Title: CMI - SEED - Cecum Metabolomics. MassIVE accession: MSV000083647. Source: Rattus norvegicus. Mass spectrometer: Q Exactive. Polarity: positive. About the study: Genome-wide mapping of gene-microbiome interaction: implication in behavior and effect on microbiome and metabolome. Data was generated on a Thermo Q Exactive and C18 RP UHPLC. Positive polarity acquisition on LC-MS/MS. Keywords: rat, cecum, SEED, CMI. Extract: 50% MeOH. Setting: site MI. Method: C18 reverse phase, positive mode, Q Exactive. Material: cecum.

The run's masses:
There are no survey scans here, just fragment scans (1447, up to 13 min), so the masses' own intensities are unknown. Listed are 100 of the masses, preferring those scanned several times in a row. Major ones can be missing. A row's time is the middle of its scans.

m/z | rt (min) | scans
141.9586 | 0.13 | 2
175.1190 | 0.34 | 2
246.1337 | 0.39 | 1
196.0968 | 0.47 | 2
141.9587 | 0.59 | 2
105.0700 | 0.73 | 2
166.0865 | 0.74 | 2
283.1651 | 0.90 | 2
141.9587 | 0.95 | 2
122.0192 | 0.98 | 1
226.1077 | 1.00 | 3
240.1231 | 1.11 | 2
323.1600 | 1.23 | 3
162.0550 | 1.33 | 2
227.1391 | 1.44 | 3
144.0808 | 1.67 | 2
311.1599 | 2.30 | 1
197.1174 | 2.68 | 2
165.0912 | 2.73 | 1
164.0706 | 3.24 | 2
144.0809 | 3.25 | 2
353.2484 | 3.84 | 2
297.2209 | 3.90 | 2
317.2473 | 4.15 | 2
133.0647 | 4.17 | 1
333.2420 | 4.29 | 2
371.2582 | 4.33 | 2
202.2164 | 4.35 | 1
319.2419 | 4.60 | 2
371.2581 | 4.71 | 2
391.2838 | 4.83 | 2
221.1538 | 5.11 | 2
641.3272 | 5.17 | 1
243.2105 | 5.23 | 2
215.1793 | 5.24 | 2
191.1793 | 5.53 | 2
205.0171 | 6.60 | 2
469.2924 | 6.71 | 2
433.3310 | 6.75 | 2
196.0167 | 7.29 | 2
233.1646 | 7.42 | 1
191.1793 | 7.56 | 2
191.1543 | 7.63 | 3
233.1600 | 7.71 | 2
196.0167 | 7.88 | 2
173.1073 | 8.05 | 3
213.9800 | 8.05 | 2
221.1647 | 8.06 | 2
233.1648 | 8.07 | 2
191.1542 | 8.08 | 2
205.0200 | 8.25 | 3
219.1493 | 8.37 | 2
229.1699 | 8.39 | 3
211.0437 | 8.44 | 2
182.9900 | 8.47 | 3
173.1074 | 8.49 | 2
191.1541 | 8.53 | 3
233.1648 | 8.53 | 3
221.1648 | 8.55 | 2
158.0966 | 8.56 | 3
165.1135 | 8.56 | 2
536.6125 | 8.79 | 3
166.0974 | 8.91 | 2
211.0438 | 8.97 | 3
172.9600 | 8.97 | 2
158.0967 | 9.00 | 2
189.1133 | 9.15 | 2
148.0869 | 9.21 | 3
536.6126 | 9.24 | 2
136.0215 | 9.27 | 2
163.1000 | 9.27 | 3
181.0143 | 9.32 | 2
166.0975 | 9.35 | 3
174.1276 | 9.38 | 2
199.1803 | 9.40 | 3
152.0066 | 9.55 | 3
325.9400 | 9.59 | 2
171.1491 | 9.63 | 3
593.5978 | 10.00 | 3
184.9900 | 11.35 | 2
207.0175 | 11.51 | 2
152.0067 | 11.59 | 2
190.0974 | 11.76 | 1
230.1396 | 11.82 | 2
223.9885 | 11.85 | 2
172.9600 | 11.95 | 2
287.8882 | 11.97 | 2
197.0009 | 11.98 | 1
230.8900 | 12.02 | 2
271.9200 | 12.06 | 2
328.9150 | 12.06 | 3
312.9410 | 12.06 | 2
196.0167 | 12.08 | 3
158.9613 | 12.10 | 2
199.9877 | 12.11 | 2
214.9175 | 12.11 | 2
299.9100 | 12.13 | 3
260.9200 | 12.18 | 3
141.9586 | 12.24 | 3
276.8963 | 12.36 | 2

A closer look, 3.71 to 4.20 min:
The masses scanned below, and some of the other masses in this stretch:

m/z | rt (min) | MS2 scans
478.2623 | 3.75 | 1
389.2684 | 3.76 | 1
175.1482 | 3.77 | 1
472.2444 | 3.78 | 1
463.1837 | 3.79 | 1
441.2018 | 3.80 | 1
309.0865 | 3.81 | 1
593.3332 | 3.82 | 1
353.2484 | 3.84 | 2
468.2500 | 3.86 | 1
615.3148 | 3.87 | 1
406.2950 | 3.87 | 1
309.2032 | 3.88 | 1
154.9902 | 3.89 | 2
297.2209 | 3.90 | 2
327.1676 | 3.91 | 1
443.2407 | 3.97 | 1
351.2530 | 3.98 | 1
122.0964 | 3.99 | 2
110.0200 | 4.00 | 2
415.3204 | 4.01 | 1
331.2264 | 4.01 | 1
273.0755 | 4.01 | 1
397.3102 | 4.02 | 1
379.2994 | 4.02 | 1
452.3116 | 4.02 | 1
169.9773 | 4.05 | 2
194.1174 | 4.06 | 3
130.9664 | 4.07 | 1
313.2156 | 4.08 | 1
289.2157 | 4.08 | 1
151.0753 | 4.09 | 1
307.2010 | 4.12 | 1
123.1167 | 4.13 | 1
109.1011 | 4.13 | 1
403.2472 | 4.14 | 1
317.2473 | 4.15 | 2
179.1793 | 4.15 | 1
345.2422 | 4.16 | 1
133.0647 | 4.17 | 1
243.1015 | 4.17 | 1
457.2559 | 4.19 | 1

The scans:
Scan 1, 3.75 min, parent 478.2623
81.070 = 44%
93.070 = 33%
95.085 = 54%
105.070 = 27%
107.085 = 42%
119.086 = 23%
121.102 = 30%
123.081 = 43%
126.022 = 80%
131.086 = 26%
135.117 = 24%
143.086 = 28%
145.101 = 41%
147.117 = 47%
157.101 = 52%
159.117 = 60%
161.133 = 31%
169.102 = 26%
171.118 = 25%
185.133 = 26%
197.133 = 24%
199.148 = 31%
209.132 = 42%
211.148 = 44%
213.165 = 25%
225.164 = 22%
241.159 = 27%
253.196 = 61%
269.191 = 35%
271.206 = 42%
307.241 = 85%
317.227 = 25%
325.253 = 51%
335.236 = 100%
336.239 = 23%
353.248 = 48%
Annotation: The ion is C26H40NO5S+. Likely class: Steroids and steroid derivatives.
Assigned peaks: m/z 353.248 C24H33O2+ | m/z 335.236 C24H31O+ | m/z 325.253 C23H33O+ | m/z 317.227 C24H29+ | m/z 307.241 C23H31+ | m/z 271.206 C19H27O+ | m/z 269.191 C19H25O+ | m/z 253.196 C19H25+ | m/z 241.159 C17H21O+ | m/z 225.164 C17H21+ | m/z 211.148 C16H19+ | m/z 209.132 C16H17+ | m/z 199.148 C15H19+ | m/z 197.133 C15H17+ | m/z 185.133 C14H17+ | m/z 169.102 C13H13+ | m/z 161.133 C12H17+ | m/z 159.117 C12H15+ | m/z 157.101 C12H13+ | m/z 147.117 C11H15+ | m/z 145.101 C11H13+ | m/z 143.086 C11H11+ | m/z 135.117 C10H15+ | m/z 131.086 C10H11+ | m/z 126.022 C2H8NO3S+ | m/z 123.081 C8H11O+ | m/z 121.102 C9H13+ | m/z 119.086 C9H11+ | m/z 107.085 C8H11+ | m/z 105.070 C8H9+ | m/z 95.085 C7H11+ | m/z 93.070 C7H9+ | m/z 81.070 C6H9+

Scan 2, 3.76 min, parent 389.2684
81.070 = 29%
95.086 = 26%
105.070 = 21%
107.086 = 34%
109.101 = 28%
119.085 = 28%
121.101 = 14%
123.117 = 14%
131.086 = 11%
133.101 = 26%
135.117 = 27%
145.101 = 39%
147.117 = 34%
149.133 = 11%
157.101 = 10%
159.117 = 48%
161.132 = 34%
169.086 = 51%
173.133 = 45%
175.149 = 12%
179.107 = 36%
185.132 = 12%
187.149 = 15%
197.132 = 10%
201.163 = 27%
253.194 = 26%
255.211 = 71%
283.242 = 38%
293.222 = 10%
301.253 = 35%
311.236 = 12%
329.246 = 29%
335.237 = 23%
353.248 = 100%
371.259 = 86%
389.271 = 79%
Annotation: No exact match. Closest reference: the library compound, CC(C(O)CC(=O)O)C1CCC2C3C(O)CC4CC(O)CCC4(C)C3CCC12C ([M+H-H2O]+ 391.2843), shifted by -2.0157 (-H2). (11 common, 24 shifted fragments) That gives C24H37O4+. Treat the relationship as a lead only.
Assigned peaks: m/z 389.271 C24H37O4+ precursor | m/z 371.259 C24H35O3+ loss of H2O | m/z 353.248 C24H33O2+ loss of 2 H2O | m/z 335.237 C24H31O+ loss of 3 H2O | m/z 311.236 C22H31O+ loss of C2H6O3 | m/z 283.242 C21H31+ | m/z 255.211 C19H27+ | m/z 253.194 C19H25+ | m/z 201.163 C15H21+ | m/z 197.132 C15H17+ | m/z 187.149 C14H19+ | m/z 185.132 C14H17+ | m/z 179.107 C11H15O2+ | m/z 175.149 C13H19+ | m/z 173.133 C13H17+ | m/z 169.086 C9H13O3+ | m/z 161.132 C12H17+ | m/z 159.117 C12H15+ | m/z 157.101 C12H13+ | m/z 149.133 C11H17+ | m/z 147.117 C11H15+ | m/z 145.101 C11H13+ | m/z 135.117 C10H15+ | m/z 133.101 C10H13+ | m/z 131.086 C10H11+ | m/z 123.117 C9H15+ | m/z 121.101 C9H13+ | m/z 119.085 C9H11+ | m/z 109.101 C8H13+ | m/z 107.086 C8H11+ | m/z 105.070 C8H9+ | m/z 95.086 C7H11+

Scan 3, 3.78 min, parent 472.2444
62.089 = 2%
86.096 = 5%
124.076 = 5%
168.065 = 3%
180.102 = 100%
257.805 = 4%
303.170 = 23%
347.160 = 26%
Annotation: Ion formula probably C25H34N3O6+. This ion alone may not settle the call.
Assigned peaks: m/z 347.160 C18H23N2O5+ | m/z 303.170 C17H23N2O3+ | m/z 180.102 C10H14NO2+ | m/z 124.076 C7H10NO+ | m/z 86.096 C5H12N+

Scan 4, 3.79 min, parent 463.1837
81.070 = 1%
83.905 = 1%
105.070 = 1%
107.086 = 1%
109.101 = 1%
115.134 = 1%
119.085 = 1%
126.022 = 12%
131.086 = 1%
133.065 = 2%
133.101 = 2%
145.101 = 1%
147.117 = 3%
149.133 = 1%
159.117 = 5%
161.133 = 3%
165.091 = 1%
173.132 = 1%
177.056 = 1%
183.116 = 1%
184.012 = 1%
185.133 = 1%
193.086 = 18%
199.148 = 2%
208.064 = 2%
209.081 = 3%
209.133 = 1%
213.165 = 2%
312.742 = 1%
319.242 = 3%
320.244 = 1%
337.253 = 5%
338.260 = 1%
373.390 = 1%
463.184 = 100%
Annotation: [M+Na]+ of C24H28N2O6; best candidate, uncertain: Diferuloyl putrescine, COc1cc(C=CC(=O)NCCCCNC(=O)C=Cc2ccc(O)c(OC)c2)ccc1O. Likely class: Cinnamic acids and derivatives. This ion alone may not settle the call.
Assigned peaks: m/z 463.184 C24H28N2NaO6+ precursor | m/z 213.165 C16H21+ | m/z 209.081 C11H13O4+ | m/z 208.064 C13H8N2O+• | m/z 199.148 C15H19+ | m/z 193.086 C11H13O3+ | m/z 185.133 C14H17+ | m/z 183.116 C14H15+ | m/z 173.132 C13H17+ | m/z 165.091 C10H13O2+ | m/z 161.133 C12H17+ | m/z 159.117 C12H15+ | m/z 149.133 C11H17+ | m/z 147.117 C11H15+ | m/z 145.101 C11H13+ | m/z 133.101 C10H13+ | m/z 133.065 C9H9O+ | m/z 131.086 C10H11+ | m/z 119.085 C9H11+ | m/z 109.101 C8H13+ | m/z 107.086 C8H11+ | m/z 105.070 C8H9+

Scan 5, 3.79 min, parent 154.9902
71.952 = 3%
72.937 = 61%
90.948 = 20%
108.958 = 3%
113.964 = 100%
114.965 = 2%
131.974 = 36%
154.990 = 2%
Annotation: Likely inorganic or metal-containing ion.

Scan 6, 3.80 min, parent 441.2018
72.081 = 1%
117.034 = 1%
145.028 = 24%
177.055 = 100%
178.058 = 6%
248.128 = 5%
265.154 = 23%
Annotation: Appears at about the same time as scan 4, and the two masses fit one molecule, C24H28N2O6, as [M+Na]+ there and [M+H]+ here. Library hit: Diferuloyl putrescine; C24H28N2O6; [M+H]+; COc1cc(C=CC(=O)NCCCCNC(=O)C=Cc2ccc(O)c(OC)c2)ccc1O. Stereochemistry is not determined. Belongs to Phenols.
Assigned peaks: m/z 265.154 C14H21N2O3+ from *NCCCCNC(=O)C=Cc1ccc(O)c(OC)c1 | m/z 248.128 C14H18NO3+ from *CCCCNC(=O)C=Cc1ccc(O)c(OC)c1 | m/z 177.055 C10H9O3+ feruloyl acylium | m/z 145.028 C9H5O2+ | m/z 117.034 C8H5O+

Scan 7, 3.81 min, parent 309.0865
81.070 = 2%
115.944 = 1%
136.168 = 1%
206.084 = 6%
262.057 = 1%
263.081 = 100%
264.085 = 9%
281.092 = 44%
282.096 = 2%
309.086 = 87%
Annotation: Likely Flazin, O=C(O)c1cc2c([nH]c3ccccc32)c(-c2ccc(CO)o2)n1 (C17H12N2O4, [M+H]+).
Ranked candidates for C17H12N2O4 [M+H]+: Flazin, O=C(O)c1cc2c([nH]c3ccccc32)c(-c2ccc(CO)o2)n1: 0.75 | none of these: 0.25
Assigned peaks: m/z 309.086 C17H13N2O4+ precursor | m/z 281.092 C16H13N2O3+ loss of CO | m/z 263.081 C16H11N2O2+ loss of CH2O2

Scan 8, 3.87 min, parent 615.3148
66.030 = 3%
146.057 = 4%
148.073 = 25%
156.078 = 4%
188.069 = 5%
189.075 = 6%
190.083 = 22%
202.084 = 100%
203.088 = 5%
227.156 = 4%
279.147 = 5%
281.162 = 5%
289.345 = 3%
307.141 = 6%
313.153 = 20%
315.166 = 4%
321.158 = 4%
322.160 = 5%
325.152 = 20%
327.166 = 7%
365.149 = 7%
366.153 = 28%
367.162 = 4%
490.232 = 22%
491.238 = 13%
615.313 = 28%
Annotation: [M+Na]+ of C33H44N4O6; best candidate, uncertain: Urobilinogen, CCC1=C(C)C(Cc2[nH]c(Cc3[nH]c(CC4NC(=O)C(C)=C4CC)c(C)c3CCC(=O)O)c(CCC(=O)O)c2C)NC1=O. Likely class: Tetrapyrroles and derivatives.
Ranked candidates for C33H44N4O6 [M+Na]+: Urobilinogen, CCC1=C(C)C(Cc2[nH]c(Cc3[nH]c(CC4NC(=O)C(C)=C4CC)c(C)c3CCC(=O)O)c(CCC(=O)O)c2C)NC1=O: 0.63 | CCC1=C(C)C(Cc2[nH]c(Cc3[nH]c(CC4NC(=O)C(CC)=C4C)c(C)c3CCC(=O)O)c(CCC(=O)O)c2C)NC1=O: 0.04 | none of these: 0.33
Assigned peaks: m/z 615.313 C33H44N4NaO6+ precursor | m/z 327.166 C14H23N4O5+ | m/z 315.166 C13H23N4O5+ | m/z 313.153 C16H22N2NaO3+ | m/z 279.147 C16H20N2NaO+ | m/z 202.084 C10H13NNaO2+ | m/z 190.083 C9H13NNaO2+ | m/z 188.069 C9H11NNaO2+ | m/z 148.073 C7H11NNaO+

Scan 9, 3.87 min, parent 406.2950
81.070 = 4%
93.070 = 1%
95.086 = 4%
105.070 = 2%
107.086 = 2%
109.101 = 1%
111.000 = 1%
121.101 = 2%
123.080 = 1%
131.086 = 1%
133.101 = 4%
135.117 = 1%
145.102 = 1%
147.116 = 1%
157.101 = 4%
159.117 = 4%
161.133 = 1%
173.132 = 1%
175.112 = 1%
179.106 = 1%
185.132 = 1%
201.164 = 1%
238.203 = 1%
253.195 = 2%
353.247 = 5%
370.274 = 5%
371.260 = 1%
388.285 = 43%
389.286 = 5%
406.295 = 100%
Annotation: Level 3: related to the [M+H]+ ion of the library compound, COC(=O)CCC(C)C1CCC2C3CC(=O)C4CC(O)CCC4(C)C3CCC12C, with +N -CH (+0.9952 Da). (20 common, 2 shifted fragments) Formula C24H39NO4, [M+H]+. Treat the relationship as a lead only.
Assigned peaks: m/z 406.295 C24H40NO4+ precursor | m/z 388.285 C24H38NO3+ loss of H2O | m/z 370.274 C24H36NO2+ loss of 2 H2O | m/z 201.164 C15H21+ | m/z 185.132 C14H17+ | m/z 175.112 C12H15O+ | m/z 173.132 C13H17+ | m/z 161.133 C12H17+ | m/z 159.117 C12H15+ | m/z 157.101 C12H13+ | m/z 147.116 C11H15+ | m/z 145.102 C11H13+ | m/z 135.117 C10H15+ | m/z 133.101 C10H13+ | m/z 131.086 C10H11+ | m/z 123.080 C8H11O+ | m/z 121.101 C9H13+ | m/z 109.101 C8H13+ | m/z 107.086 C8H11+ | m/z 105.070 C8H9+ | m/z 95.086 C7H11+ | m/z 93.070 C7H9+ | m/z 81.070 C6H9+

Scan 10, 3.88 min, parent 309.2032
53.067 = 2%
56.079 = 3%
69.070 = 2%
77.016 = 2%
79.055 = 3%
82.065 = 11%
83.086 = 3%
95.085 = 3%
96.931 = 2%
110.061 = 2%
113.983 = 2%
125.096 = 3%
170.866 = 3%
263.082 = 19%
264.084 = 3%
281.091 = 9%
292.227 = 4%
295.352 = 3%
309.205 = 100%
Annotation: Ion formula probably C16H30NaO4+. The call may need more than this one scan.

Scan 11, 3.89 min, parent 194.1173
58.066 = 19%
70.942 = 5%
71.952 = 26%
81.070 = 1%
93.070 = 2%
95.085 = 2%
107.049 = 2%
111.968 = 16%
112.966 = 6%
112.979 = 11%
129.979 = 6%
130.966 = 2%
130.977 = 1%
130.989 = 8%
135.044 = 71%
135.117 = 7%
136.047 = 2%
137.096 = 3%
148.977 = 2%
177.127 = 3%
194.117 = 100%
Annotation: Ion C11H16NO2+, likely [M]+ of C11H16NO2; structure open.
Ranked candidates for C11H16NO2 [M]+: (4-carboxyphenyl)methyl-trimethylazanium, C[N+](C)(C)Cc1ccc(C(=O)O)cc1: 0.48 | (3-carboxyphenyl)methyl-trimethylazanium, C[N+](C)(C)Cc1cccc(C(=O)O)c1: 0.03 | none of these: 0.49
Assigned peaks: m/z 194.117 C11H16NO2+ precursor | m/z 135.117 C10H15+ loss of CHNO2 | m/z 135.044 C8H7O2+ loss of C3H9N | m/z 58.066 C3H8N+

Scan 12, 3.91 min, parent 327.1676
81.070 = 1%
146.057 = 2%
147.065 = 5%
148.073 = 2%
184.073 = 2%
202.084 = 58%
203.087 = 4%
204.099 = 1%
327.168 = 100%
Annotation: Ion formula probably C17H24N2NaO3+.
Assigned peaks: m/z 327.168 C17H24N2NaO3+ precursor | m/z 202.084 C10H13NNaO2+

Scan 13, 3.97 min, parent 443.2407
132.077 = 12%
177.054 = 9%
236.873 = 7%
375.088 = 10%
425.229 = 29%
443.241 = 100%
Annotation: Ion formula probably C24H36NaO6+.
Assigned peaks: m/z 443.241 C24H36NaO6+ precursor | m/z 425.229 C24H34NaO5+ loss of H2O | m/z 177.054 C10H9O3+

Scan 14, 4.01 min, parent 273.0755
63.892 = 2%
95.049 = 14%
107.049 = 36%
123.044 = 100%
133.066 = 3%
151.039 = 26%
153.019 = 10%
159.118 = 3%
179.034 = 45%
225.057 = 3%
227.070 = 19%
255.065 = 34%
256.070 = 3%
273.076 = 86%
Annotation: [M+H]+ of C15H12O5; best candidate, uncertain: BIDD:ER0071, O=C1c2c(O)cc(O)cc2OCC1c1ccc(O)cc1. Likely class: Isoflavonoids.
Ranked candidates for C15H12O5 [M+H]+: BIDD:ER0071, O=C1c2c(O)cc(O)cc2OCC1c1ccc(O)cc1: 0.53 | 6-Hydroxydihydrodaidzein, O=C1c2cc(O)c(O)cc2OCC1c1ccc(O)cc1: 0.18 | 8-Hydroxydihydrodaidzein, O=C1c2ccc(O)c(O)c2OCC1c1ccc(O)cc1: 0.05 | 7,8-dihydroxy-3-(4-hydroxyphenyl)-3,4-dihydrochromen-2-one, O=C1Oc2c(ccc(O)c2O)CC1c1ccc(O)cc1: 0.04 | none of these: 0.20
Assigned peaks: m/z 273.076 C15H13O5+ precursor | m/z 255.065 C15H11O4+ loss of H2O | m/z 227.070 C14H11O3+ loss of CH2O2 | m/z 179.034 C9H7O4+ loss of C6H6O | m/z 151.039 C8H7O3+ | m/z 123.044 C7H7O2+ | m/z 107.049 C7H7O+ | m/z 95.049 C6H7O+

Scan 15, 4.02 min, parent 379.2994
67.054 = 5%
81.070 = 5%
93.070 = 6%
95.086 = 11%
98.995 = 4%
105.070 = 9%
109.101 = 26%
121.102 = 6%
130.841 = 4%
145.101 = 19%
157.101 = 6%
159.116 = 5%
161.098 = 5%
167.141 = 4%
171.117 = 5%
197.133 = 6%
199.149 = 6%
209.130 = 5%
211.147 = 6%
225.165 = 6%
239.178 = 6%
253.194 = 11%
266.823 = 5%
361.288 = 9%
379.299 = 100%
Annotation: Ion formula probably C27H39O+. Likely class: Steroids and steroid derivatives.
Assigned peaks: m/z 379.299 C27H39O+ precursor | m/z 361.288 C27H37+ loss of H2O | m/z 253.194 C19H25+ | m/z 211.147 C16H19+ | m/z 199.149 C15H19+ | m/z 197.133 C15H17+ | m/z 171.117 C13H15+ | m/z 159.116 C12H15+ | m/z 157.101 C12H13+ | m/z 145.101 C11H13+ | m/z 121.102 C9H13+ | m/z 109.101 C8H13+ | m/z 105.070 C8H9+ | m/z 95.086 C7H11+ | m/z 93.070 C7H9+ | m/z 81.070 C6H9+ | m/z 67.054 C5H7+

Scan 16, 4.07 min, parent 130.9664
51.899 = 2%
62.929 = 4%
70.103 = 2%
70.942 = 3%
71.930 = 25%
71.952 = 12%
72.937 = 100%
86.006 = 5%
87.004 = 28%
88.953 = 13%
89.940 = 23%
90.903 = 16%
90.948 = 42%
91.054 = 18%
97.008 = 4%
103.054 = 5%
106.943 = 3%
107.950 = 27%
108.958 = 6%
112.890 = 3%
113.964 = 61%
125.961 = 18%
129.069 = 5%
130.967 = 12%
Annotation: Likely inorganic or metal-containing ion.

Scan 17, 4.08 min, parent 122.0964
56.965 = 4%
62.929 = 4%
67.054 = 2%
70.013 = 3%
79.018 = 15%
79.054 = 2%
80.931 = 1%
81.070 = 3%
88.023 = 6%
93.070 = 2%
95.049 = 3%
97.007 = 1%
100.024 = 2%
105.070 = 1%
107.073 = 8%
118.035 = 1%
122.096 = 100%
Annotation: Ion C8H12N+, likely [M+H]+ of C8H11N; structure open.

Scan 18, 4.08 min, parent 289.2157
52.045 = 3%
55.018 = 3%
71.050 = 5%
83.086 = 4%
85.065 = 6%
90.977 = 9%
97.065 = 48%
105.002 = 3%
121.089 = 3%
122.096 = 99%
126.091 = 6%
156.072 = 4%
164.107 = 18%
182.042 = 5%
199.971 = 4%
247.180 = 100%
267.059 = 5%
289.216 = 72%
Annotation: The ion is C19H29O2+. This scan alone may not settle the call. Much of the strong signal is not assigned to this ion.

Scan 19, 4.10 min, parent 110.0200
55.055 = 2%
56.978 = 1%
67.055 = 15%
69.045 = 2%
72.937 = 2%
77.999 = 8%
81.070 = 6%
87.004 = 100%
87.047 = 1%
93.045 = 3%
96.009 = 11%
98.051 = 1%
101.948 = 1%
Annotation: Formula: undetermined. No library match.

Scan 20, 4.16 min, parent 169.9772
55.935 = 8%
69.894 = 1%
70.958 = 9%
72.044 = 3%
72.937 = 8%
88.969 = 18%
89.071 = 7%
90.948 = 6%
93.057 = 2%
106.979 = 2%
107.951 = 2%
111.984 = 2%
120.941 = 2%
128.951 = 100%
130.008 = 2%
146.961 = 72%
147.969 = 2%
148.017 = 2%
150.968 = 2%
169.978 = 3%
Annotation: Likely inorganic or metal-containing ion.

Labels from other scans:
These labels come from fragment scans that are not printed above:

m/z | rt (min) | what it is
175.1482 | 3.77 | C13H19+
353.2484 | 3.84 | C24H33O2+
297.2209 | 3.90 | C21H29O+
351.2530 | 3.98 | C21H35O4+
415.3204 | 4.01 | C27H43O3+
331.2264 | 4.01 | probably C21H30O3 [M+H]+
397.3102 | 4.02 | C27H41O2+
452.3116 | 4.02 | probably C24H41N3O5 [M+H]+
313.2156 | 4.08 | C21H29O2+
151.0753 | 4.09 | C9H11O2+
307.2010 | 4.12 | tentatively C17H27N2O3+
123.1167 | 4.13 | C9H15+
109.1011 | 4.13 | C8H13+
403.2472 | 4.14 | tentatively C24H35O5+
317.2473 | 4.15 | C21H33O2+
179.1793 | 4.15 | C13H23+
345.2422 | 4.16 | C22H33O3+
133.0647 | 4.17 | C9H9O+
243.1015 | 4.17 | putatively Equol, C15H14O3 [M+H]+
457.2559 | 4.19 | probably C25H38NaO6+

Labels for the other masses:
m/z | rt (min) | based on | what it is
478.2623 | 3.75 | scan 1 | C26H40NO5S+
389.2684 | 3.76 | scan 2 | C24H37O4+
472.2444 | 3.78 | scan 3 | tentatively C25H34N3O6+
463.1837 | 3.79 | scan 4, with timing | probably [M+Na]+ of the molecule that gives 441.2018 (putatively Diferuloyl putrescine)
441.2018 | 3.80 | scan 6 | putatively Diferuloyl putrescine, C24H28N2O6 [M+H]+
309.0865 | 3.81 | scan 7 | likely Flazin, C17H12N2O4 [M+H]+
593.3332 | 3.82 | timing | probably [M+H]+ of the molecule that gives 615.3148 (tentatively Urobilinogen)
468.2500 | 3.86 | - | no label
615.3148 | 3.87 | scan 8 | tentatively Urobilinogen, C33H44N4O6 [M+Na]+
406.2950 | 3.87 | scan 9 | probably C24H39NO4 [M+H]+
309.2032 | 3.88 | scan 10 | tentatively C16H30NaO4+
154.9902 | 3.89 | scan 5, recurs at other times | probably an inorganic or metal-containing ion (perhaps background, or a peak's tail)
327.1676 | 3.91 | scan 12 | tentatively C17H24N2NaO3+
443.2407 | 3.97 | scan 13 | tentatively C24H36NaO6+
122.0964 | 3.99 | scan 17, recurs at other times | probably C8H11N [M+H]+ (perhaps background, or a peak's tail)
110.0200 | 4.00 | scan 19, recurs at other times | no label (perhaps background, or a peak's tail)
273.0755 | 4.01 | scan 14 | tentatively BIDD:ER0071, C15H12O5 [M+H]+
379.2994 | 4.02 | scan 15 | tentatively C27H39O+
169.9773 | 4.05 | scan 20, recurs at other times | probably an inorganic or metal-containing ion (perhaps background, or a peak's tail)
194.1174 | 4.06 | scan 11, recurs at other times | probably C11H16NO2 [M]+ (perhaps background, or a peak's tail)
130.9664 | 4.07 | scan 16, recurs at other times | probably an inorganic or metal-containing ion (perhaps background, or a peak's tail)
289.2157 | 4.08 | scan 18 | probably C19H29O2+ (the spectrum may be mixed)

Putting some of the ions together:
- At 3.80 min, 2 masses probably come from one molecule, putatively Diferuloyl putrescine (C24H28N2O6): 441.2018 [M+H]+ and 463.1837 [M+Na]+.
- At 3.87 min, 2 masses probably come from one molecule, tentatively Urobilinogen (C33H44N4O6): 615.3148 [M+Na]+ and 593.3332 [M+H]+.